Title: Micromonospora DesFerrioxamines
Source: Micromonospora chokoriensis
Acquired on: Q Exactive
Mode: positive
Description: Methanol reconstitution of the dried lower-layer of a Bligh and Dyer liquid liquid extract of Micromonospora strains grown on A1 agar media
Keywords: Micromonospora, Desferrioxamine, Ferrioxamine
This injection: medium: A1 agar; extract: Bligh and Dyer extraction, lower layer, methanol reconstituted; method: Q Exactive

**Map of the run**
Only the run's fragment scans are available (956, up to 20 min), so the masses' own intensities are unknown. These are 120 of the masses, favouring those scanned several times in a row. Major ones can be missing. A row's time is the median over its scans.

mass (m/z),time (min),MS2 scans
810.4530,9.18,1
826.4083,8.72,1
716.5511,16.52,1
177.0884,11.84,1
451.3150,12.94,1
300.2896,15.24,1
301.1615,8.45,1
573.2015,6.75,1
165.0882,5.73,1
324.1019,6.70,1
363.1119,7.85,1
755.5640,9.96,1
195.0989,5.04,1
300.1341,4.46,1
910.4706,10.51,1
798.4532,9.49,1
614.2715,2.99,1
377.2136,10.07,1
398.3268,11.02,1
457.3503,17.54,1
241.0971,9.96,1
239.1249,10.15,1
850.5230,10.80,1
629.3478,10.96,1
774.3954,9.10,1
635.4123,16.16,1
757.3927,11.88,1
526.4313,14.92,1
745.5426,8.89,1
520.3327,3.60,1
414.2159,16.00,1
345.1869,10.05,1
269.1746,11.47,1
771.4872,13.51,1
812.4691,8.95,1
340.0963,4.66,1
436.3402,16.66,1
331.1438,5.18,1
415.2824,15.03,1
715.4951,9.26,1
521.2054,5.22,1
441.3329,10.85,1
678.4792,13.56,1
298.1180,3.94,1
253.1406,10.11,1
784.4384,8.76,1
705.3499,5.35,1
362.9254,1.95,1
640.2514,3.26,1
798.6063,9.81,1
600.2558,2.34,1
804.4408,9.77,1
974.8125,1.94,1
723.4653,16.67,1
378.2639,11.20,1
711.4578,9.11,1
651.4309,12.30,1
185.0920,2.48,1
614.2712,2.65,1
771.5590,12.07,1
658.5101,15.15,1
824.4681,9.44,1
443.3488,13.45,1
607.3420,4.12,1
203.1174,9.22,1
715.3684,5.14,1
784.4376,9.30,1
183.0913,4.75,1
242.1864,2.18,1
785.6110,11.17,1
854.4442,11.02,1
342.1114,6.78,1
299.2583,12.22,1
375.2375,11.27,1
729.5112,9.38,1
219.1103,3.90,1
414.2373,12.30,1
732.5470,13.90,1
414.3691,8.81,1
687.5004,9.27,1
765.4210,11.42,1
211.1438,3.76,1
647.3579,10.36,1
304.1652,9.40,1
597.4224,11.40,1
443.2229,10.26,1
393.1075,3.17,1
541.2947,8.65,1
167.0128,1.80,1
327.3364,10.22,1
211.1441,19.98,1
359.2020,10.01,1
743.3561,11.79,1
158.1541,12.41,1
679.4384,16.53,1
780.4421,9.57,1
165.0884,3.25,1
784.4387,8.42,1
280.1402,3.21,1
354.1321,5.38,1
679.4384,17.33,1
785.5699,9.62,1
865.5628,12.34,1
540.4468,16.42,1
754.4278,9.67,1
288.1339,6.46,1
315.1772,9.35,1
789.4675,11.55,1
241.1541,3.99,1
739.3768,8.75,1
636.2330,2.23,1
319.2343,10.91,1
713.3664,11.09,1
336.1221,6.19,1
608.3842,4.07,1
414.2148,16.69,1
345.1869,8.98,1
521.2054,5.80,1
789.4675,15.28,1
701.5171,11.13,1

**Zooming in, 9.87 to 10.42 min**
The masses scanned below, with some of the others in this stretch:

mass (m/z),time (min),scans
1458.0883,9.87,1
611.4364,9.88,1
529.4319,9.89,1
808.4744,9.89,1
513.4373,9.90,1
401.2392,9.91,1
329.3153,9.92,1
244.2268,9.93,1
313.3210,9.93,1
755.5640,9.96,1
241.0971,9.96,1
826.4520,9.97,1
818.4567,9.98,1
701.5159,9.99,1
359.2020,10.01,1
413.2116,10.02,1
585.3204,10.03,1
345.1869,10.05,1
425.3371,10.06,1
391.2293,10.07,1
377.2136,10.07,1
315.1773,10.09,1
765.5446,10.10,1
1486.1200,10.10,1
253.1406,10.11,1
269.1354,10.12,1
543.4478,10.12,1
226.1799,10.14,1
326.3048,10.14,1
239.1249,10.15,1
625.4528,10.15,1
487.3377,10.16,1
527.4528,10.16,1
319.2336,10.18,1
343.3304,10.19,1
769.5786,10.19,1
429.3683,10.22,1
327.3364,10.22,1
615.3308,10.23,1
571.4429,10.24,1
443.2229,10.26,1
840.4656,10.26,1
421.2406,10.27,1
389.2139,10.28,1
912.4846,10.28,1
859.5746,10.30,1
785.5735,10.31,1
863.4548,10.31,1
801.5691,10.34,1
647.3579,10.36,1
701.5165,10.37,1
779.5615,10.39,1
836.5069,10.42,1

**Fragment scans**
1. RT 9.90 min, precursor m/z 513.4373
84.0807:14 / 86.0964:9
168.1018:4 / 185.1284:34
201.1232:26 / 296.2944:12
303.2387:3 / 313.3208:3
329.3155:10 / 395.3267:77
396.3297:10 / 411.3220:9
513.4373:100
Best ion formula, uncertain: C28H57N4O4+.
Peak assignments: 84.0807: C5H10N+; 86.0964: C5H12N+; 168.1018: C9H14NO2+; 185.1284: C9H17N2O2+; 201.1232: C9H17N2O3+; 296.2944: C19H38NO+; 303.2387: C14H31N4O3+; 313.3208: C19H41N2O+; 329.3155: C19H41N2O2+; 395.3267: C23H43N2O3+; 411.3220: C23H43N2O4+; 513.4373: C28H57N4O4+ (precursor)

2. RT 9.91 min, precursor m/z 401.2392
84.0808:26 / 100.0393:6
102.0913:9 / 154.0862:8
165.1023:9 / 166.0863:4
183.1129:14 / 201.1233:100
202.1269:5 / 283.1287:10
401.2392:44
[M+H]+ of C18H32N4O6. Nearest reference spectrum Bisucaberin, O=C1CCC(=O)N(O)CCCCCNC(=O)CCC(=O)N(O)CCCCCN1; the fit is partial, so an isomer is as likely.
Peak assignments: 100.0393: C4H6NO2+; 154.0862: C8H12NO2+; 165.1023: C9H13N2O+; 166.0863: C9H12NO2+; 183.1129: C9H15N2O2+; 201.1233: C9H17N2O3+; 283.1287: C13H19N2O5+; 401.2392: C18H33N4O6+ (precursor)

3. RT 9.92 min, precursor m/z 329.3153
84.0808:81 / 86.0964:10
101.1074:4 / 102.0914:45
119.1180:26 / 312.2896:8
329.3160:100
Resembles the [M+H]+ spectrum of Lys-C14:0 (CCCCCCCCCCCCCC(=O)NC(CCCCN)C(=O)O, m/z 357.3112); the precursor differs by -CO. (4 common, 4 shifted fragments) That gives C19H40N2O2 ([M+H]+). Treat the relationship as a lead only.
Peak assignments: 84.0808: C5H10N+; 101.1074: C5H13N2+; 102.0914: C5H12NO+; 119.1180: C5H15N2O+; 329.3160: C19H41N2O2+ (precursor)

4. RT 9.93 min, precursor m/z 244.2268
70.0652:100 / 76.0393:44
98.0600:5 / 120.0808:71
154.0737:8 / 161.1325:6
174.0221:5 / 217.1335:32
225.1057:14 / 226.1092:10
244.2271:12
Small ions: 76.0393 C2H6NO2+, 70.0652 C4H8N+. Commonly read as 70.0652 (proline immonium), though other structures fit. Formula candidates: C14H30NO2+ 0.42. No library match.

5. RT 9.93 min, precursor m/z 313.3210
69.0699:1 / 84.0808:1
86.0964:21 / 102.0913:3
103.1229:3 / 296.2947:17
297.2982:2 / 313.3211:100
[M+H]+ of C19H40N2O; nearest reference CCCCCCCCCCCCCC(=O)NCCCCCN, or a close isomer. The spectrum does not place double bonds or branches.
Peak assignments: 69.0699: C5H9+; 86.0964: C5H12N+; 103.1229: C5H15N2+; 296.2947: C19H38NO+; 313.3211: C19H41N2O+ (precursor)

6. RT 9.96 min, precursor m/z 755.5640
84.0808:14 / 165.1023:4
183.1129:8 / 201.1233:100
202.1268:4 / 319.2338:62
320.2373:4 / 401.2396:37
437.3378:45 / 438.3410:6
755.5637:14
Level 3: related to the [M+H]+ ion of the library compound, CCCCCCCCCCCCCC(=O)N(O)CCCCCNC(=O)CCC(=O)N(O)CCCCCNC(=O)CCC(=O)N(O)CCCCCN, with +C2H2 (+26.0157 Da). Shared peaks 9, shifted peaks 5. So [M+H]+ of C39H74N6O8. Probably C2H2 more (two carbons and a double bond); the site is not known. The formula is firmer than the structure.
Peak assignments: 165.1023: C9H13N2O+; 183.1129: C9H15N2O2+; 201.1233: C9H17N2O3+; 401.2396: C18H33N4O6+; 437.3378: C25H45N2O4+; 755.5637: C39H75N6O8+ (precursor)

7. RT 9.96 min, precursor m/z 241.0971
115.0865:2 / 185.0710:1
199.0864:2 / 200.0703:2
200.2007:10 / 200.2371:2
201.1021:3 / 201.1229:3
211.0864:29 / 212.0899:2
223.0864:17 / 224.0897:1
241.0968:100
C14H13N2O2+; most likely C14H12N2O2 as [M+H]+. No structure assigned.
Structure candidates for C14H12N2O2 [M+H]+, most likely first: 3-hydroxy-1-(9H-pyrido[3,4-b]indol-1-yl)propan-1-one, O=C(CCO)c1nccc2c1[nH]c1ccccc12 (in silico) 0.21; something else 0.79
Peak assignments: 185.0710: C11H9N2O+; 199.0864: C12H11N2O+; 200.0703: C12H10NO2+; 211.0864: C13H11N2O+; 223.0864: C14H11N2O+; 241.0968: C14H13N2O2+ (precursor)

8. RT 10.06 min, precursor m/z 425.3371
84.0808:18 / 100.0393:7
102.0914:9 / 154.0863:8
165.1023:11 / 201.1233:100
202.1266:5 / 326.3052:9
Best ion formula, uncertain: C24H45N2O4+.
Peak assignments: 84.0808: C5H10N+; 100.0393: C4H6NO2+; 102.0914: C5H12NO+; 154.0863: C8H12NO2+; 165.1023: C9H13N2O+; 201.1233: C9H17N2O3+; 326.3052: C20H40NO2+

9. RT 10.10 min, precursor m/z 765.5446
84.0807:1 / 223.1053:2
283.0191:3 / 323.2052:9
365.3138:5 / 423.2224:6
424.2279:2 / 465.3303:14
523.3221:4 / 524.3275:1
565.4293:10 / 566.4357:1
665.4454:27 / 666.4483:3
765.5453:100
C38H74N6NaO8+; most likely C38H74N6O8 as [M+Na]+. No structure assigned. Likely class: Fatty Acyls. This ion alone may not settle the call.
Peak assignments: 84.0807: C5H10N+; 223.1053: C9H16N2NaO3+; 323.2052: C14H28N4NaO3+; 365.3138: C20H42N2NaO2+; 423.2224: C18H32N4NaO6+; 465.3303: C24H46N2NaO5+; 523.3221: C23H44N6NaO6+; 665.4454: C33H62N4NaO8+; 765.5453: C38H74N6NaO8+ (precursor)

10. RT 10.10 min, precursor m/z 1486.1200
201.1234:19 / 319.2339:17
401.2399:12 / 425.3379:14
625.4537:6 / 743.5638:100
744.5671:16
Comes out with scan 9, and together they fit one molecule, C38H74N6O8, as [M+Na]+ there and [2M+H]+ here. That would make the ion C76H149N12O16+.

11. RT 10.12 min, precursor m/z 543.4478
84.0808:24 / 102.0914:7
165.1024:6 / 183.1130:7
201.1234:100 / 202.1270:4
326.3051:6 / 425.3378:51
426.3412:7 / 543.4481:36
C29H59N4O5+; most likely C29H58N4O5 as [M+H]+. No structure assigned. Likely class: Fatty Acyls.
Structure candidates for C29H58N4O5 [M+H]+, most likely first: CC(C)CCCCCCCCCCCC(=O)N(O)CCCCCNC(=O)CCC(=O)N(O)CCCCCN (in silico) 0.16; CCCCCCCCCCCCCCC(=O)N(O)CCCCCNC(=O)CCC(=O)N(O)CCCCCN (in silico) 0.03; something else 0.81
Peak assignments: 84.0808: C5H10N+; 102.0914: C5H12NO+; 165.1024: C9H13N2O+; 183.1130: C9H15N2O2+; 201.1234: C9H17N2O3+; 326.3051: C20H40NO2+; 425.3378: C24H45N2O4+; 543.4481: C29H59N4O5+ (precursor)

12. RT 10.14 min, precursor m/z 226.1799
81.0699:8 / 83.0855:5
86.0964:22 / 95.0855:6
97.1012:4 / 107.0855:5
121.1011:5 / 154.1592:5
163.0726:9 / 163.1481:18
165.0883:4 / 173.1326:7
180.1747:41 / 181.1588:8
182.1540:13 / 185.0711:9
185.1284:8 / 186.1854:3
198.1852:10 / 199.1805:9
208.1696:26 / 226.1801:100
Ion formula C13H24NO2+; adduct and structure open.
Peak assignments: 81.0699: C6H9+; 83.0855: C6H11+; 86.0964: C5H12N+; 95.0855: C7H11+; 97.1012: C7H13+; 107.0855: C8H11+; 121.1011: C9H13+; 154.1592: C10H20N+; 163.1481: C12H19+; 173.1326: C13H17+; 180.1747: C12H22N+; 181.1588: C12H21O+; 182.1540: C11H20NO+; 198.1852: C12H24NO+; 208.1696: C13H22NO+; 226.1801: C13H24NO2+ (precursor)

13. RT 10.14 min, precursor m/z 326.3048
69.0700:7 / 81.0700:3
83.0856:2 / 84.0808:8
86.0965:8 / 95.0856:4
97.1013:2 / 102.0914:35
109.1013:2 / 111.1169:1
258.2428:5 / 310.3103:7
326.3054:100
Ion formula C20H40NO2+; adduct and structure open.
Peak assignments: 69.0700: C5H9+; 81.0700: C6H9+; 83.0856: C6H11+; 84.0808: C5H10N+; 86.0965: C5H12N+; 95.0856: C7H11+; 97.1013: C7H13+; 102.0914: C5H12NO+; 109.1013: C8H13+; 111.1169: C8H15+; 258.2428: C15H32NO2+; 326.3054: C20H40NO2+ (precursor)

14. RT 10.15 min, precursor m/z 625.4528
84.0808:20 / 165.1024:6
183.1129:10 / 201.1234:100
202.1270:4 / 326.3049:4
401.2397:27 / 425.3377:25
Formula candidates: C33H61N4O7+ 0.66. Assuming C33H61N4O7+: assigned ions: 425.3377 C24H45N2O4+, 401.2397 C18H33N4O6+, 326.3049 C20H40NO2+, 201.1234 C9H17N2O3+, 183.1129 C9H15N2O2+, 165.1024 C9H13N2O+, 84.0808 C5H10N+. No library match.

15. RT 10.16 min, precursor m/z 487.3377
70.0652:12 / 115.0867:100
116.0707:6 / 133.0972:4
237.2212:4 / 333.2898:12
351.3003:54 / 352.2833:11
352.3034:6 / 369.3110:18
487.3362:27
C25H47N2O7+; most likely C25H46N2O7 as [M+H]+. No structure assigned. Likely class: Carboxylic acids and derivatives.
Peak assignments: 70.0652: C4H8N+; 115.0867: C5H11N2O+; 116.0707: C5H10NO2+; 133.0972: C5H13N2O2+; 237.2212: C16H29O+; 333.2898: C21H37N2O+; 351.3003: C21H39N2O2+; 352.2833: C21H38NO3+; 369.3110: C21H41N2O3+; 487.3362: C25H47N2O7+ (precursor)

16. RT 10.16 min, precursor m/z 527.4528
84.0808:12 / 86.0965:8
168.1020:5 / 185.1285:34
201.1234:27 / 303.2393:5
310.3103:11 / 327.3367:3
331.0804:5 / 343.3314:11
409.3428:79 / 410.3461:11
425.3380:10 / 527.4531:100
Small ions: 86.0965 C5H12N+, 84.0808 C5H10N+. Formula candidates: C29H59N4O4+ 0.35. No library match.

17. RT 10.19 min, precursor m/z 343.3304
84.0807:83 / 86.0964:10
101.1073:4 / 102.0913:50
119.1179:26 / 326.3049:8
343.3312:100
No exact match. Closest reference: a known compound, CCCCCCCCCCCCCCC(=O)NC(CCCCN)C(=O)O ([M+H]+ 371.3268), shifted by -27.9949 (-CO). 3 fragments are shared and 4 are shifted. That gives C20H42N2O2 ([M+H]+).
Peak assignments: 84.0807: C5H10N+; 101.1073: C5H13N2+; 102.0913: C5H12NO+; 119.1179: C5H15N2O+; 343.3312: C20H43N2O2+ (precursor)

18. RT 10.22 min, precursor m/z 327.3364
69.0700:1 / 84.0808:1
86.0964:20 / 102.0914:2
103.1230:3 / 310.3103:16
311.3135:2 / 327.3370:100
palmitoylputrescine, CCCCCCCCCCCCCCCC(=O)NCCCCN or a close isomer (C20H42N2O, [M+H]+).
Peak assignments: 69.0700: C5H9+; 84.0808: C5H10N+; 86.0964: C5H12N+; 102.0914: C5H12NO+; 103.1230: C5H15N2+; 310.3103: C20H40NO+; 327.3370: C20H43N2O+ (precursor)

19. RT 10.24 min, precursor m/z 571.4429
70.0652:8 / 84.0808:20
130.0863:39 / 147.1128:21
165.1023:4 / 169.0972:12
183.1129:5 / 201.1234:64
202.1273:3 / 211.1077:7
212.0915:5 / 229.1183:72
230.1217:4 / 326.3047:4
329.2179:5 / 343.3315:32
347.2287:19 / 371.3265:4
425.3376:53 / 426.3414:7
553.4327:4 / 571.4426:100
C30H59N4O6+; most likely C30H58N4O6 as [M+H]+. No structure assigned.
Peak assignments: 70.0652: C4H8N+; 84.0808: C5H10N+; 130.0863: C6H12NO2+; 147.1128: C6H15N2O2+; 165.1023: C9H13N2O+; 169.0972: C8H13N2O2+; 183.1129: C9H15N2O2+; 201.1234: C9H17N2O3+; 211.1077: C10H15N2O3+; 212.0915: C10H14NO4+; 229.1183: C10H17N2O4+; 326.3047: C20H40NO2+; 329.2179: C15H29N4O4+; 343.3315: C20H43N2O2+; 347.2287: C15H31N4O5+; 371.3265: C21H43N2O3+; 425.3376: C24H45N2O4+; 553.4327: C30H57N4O5+; 571.4426: C30H59N4O6+ (precursor)

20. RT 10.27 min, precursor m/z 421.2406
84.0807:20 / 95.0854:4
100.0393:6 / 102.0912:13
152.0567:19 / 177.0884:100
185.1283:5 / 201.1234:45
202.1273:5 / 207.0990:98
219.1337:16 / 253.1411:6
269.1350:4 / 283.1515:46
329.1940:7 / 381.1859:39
[M+H]+ of C16H32N6O7, probably COCOCN(COC)c1nc(N(COC)COC)nc(N(COC)COC)n1. Likely class: Organonitrogen compounds.
Structure candidates for C16H32N6O7 [M+H]+, most likely first: COCOCN(COC)c1nc(N(COC)COC)nc(N(COC)COC)n1 0.70; something else 0.30
Peak assignments: 84.0807: C5H10N+; 95.0854: C7H11+; 100.0393: C4H6NO2+; 102.0912: C5H12NO+; 152.0567: C5H6N5O+; 177.0884: C7H9N6+; 185.1283: C9H17N2O2+; 201.1234: C9H17N2O3+; 207.0990: C8H11N6O+; 219.1337: C9H19N2O4+; 269.1350: C9H21N2O7+; 329.1940: C13H25N6O4+

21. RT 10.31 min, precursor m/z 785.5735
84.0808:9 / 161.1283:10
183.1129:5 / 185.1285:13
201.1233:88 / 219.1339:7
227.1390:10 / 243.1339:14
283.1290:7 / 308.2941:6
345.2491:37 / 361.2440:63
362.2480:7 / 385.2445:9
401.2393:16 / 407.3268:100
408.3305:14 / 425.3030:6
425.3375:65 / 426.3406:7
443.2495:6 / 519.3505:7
Small ions: 161.1283 C7H17N2O2+, 84.0808 C5H10N+. No formula scored well. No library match.

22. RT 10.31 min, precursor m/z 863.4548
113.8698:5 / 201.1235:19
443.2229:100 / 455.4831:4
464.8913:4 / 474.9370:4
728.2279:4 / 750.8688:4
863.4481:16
Elutes with scan 20, and together they fit one molecule, C16H32N6O7, as [M+H]+ there and [2M+Na]+ here. [2M+Na]+ of C16H32N6O7, probably COCOCN(COC)c1nc(N(COC)COC)nc(N(COC)COC)n1. Likely class: Organonitrogen compounds. This ion alone may not settle the call.
Peak assignments: 201.1235: C9H17N2O3+; 863.4481: C32H64N12NaO14+ (precursor)

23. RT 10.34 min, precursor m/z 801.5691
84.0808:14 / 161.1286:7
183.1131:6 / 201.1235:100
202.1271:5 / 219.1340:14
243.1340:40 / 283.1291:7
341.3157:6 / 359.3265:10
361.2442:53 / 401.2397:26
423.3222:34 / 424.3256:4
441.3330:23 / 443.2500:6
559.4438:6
Small ions: 161.1286 C7H17N2O2+, 84.0808 C5H10N+. No formula scored well. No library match.

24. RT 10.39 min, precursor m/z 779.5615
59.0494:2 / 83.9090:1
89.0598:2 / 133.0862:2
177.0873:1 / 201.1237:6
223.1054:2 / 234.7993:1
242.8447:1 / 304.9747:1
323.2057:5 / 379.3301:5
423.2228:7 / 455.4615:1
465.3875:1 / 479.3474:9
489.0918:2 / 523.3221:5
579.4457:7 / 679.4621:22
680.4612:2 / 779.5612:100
C39H76N6NaO8+; most likely C39H76N6O8 as [M+Na]+. No structure assigned. Likely class: Fatty Acyls. This ion alone may not settle the call.
Peak assignments: 59.0494: C3H7O+; 201.1237: C9H17N2O3+; 223.1054: C9H16N2NaO3+; 379.3301: C21H44N2NaO2+; 455.4615: C33H59+; 465.3875: C23H50N6NaO2+; 479.3474: C27H47N2O5+; 523.3221: C23H44N6NaO6+; 679.4621: C34H64N4NaO8+; 779.5612: C39H76N6NaO8+ (precursor)

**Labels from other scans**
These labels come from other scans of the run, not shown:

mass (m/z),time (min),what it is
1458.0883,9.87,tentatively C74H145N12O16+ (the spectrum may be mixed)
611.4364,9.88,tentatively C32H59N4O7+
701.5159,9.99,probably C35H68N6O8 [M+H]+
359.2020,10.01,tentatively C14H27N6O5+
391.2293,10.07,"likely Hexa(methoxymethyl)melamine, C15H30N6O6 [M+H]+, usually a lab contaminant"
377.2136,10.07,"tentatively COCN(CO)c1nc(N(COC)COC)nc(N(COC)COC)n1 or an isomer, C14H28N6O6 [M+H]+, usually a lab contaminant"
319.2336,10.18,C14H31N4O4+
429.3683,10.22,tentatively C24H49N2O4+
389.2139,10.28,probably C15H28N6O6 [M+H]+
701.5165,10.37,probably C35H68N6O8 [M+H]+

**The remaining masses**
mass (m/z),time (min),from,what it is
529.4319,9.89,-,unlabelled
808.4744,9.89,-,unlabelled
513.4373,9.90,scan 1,tentatively C28H57N4O4+
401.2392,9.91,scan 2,"tentatively Bisucaberin or an isomer, C18H32N4O6 [M+H]+"
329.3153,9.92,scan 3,probably C19H40N2O2 [M+H]+
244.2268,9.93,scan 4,unlabelled
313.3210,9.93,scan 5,"tentatively CCCCCCCCCCCCCC(=O)NCCCCCN or an isomer, C19H40N2O [M+H]+"
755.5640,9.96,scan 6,probably C39H74N6O8 [M+H]+
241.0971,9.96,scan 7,probably C14H12N2O2 [M+H]+
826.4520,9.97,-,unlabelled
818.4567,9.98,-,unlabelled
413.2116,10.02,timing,"probably [M+Na]+ of the molecule that gives 391.2293 (likely Hexa(methoxymethyl)melamine), usually a lab contaminant"
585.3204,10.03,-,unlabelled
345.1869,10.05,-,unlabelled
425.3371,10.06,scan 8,tentatively C24H45N2O4+
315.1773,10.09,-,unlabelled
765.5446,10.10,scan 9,probably C38H74N6O8 [M+Na]+
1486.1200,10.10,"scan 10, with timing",probably [2M+H]+ of the molecule that gives 765.5446 (C38H74N6O8)
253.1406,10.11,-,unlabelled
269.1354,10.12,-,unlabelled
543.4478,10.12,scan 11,probably C29H58N4O5 [M+H]+
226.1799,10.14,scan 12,C13H24NO2+
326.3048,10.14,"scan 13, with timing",probably [M+H-NH3]+ of the molecule that gives 343.3304 (C20H42N2O2)
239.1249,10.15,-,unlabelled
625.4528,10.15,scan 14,unlabelled
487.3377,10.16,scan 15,probably C25H46N2O7 [M+H]+
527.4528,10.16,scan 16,unlabelled
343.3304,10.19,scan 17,probably C20H42N2O2 [M+H]+
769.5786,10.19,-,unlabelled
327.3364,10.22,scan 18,"palmitoylputrescine or an isomer, C20H42N2O [M+H]+"
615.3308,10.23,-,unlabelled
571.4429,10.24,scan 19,probably C30H58N4O6 [M+H]+
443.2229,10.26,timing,"probably [M+Na]+ of the molecule that gives 421.2406 (likely COCOCN(COC)c1nc(N(COC)COC)nc(N(COC)COC)n1), usually a lab contaminant"
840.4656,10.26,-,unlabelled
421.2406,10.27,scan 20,"likely COCOCN(COC)c1nc(N(COC)COC)nc(N(COC)COC)n1, C16H32N6O7 [M+H]+, usually a lab contaminant"
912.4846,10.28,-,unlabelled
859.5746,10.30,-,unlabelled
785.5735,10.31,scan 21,unlabelled
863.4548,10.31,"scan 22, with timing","probably [2M+Na]+ of the molecule that gives 421.2406 (likely COCOCN(COC)c1nc(N(COC)COC)nc(N(COC)COC)n1), usually a lab contaminant"
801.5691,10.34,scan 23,unlabelled
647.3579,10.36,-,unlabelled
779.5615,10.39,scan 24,probably C39H76N6O8 [M+Na]+
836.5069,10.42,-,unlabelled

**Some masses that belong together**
- At 10.07 min, 2 masses probably come from one molecule, likely Hexa(methoxymethyl)melamine (C15H30N6O6), usually a lab contaminant: 391.2293 [M+H]+ and 413.2116 [M+Na]+.
- At 10.10 min, 2 masses probably come from one molecule, C38H74N6O8: 765.5446 [M+Na]+ and 1486.1200 [2M+H]+.
- At 10.19 min, 2 masses probably come from one molecule, C20H42N2O2: 343.3304 [M+H]+ and 326.3048 [M+H-NH3]+.
- At 10.27 min, 3 masses probably come from one molecule, likely COCOCN(COC)c1nc(N(COC)COC)nc(N(COC)COC)n1 (C16H32N6O7), usually a lab contaminant: 421.2406 [M+H]+, 443.2229 [M+Na]+ and 863.4548 [2M+Na]+.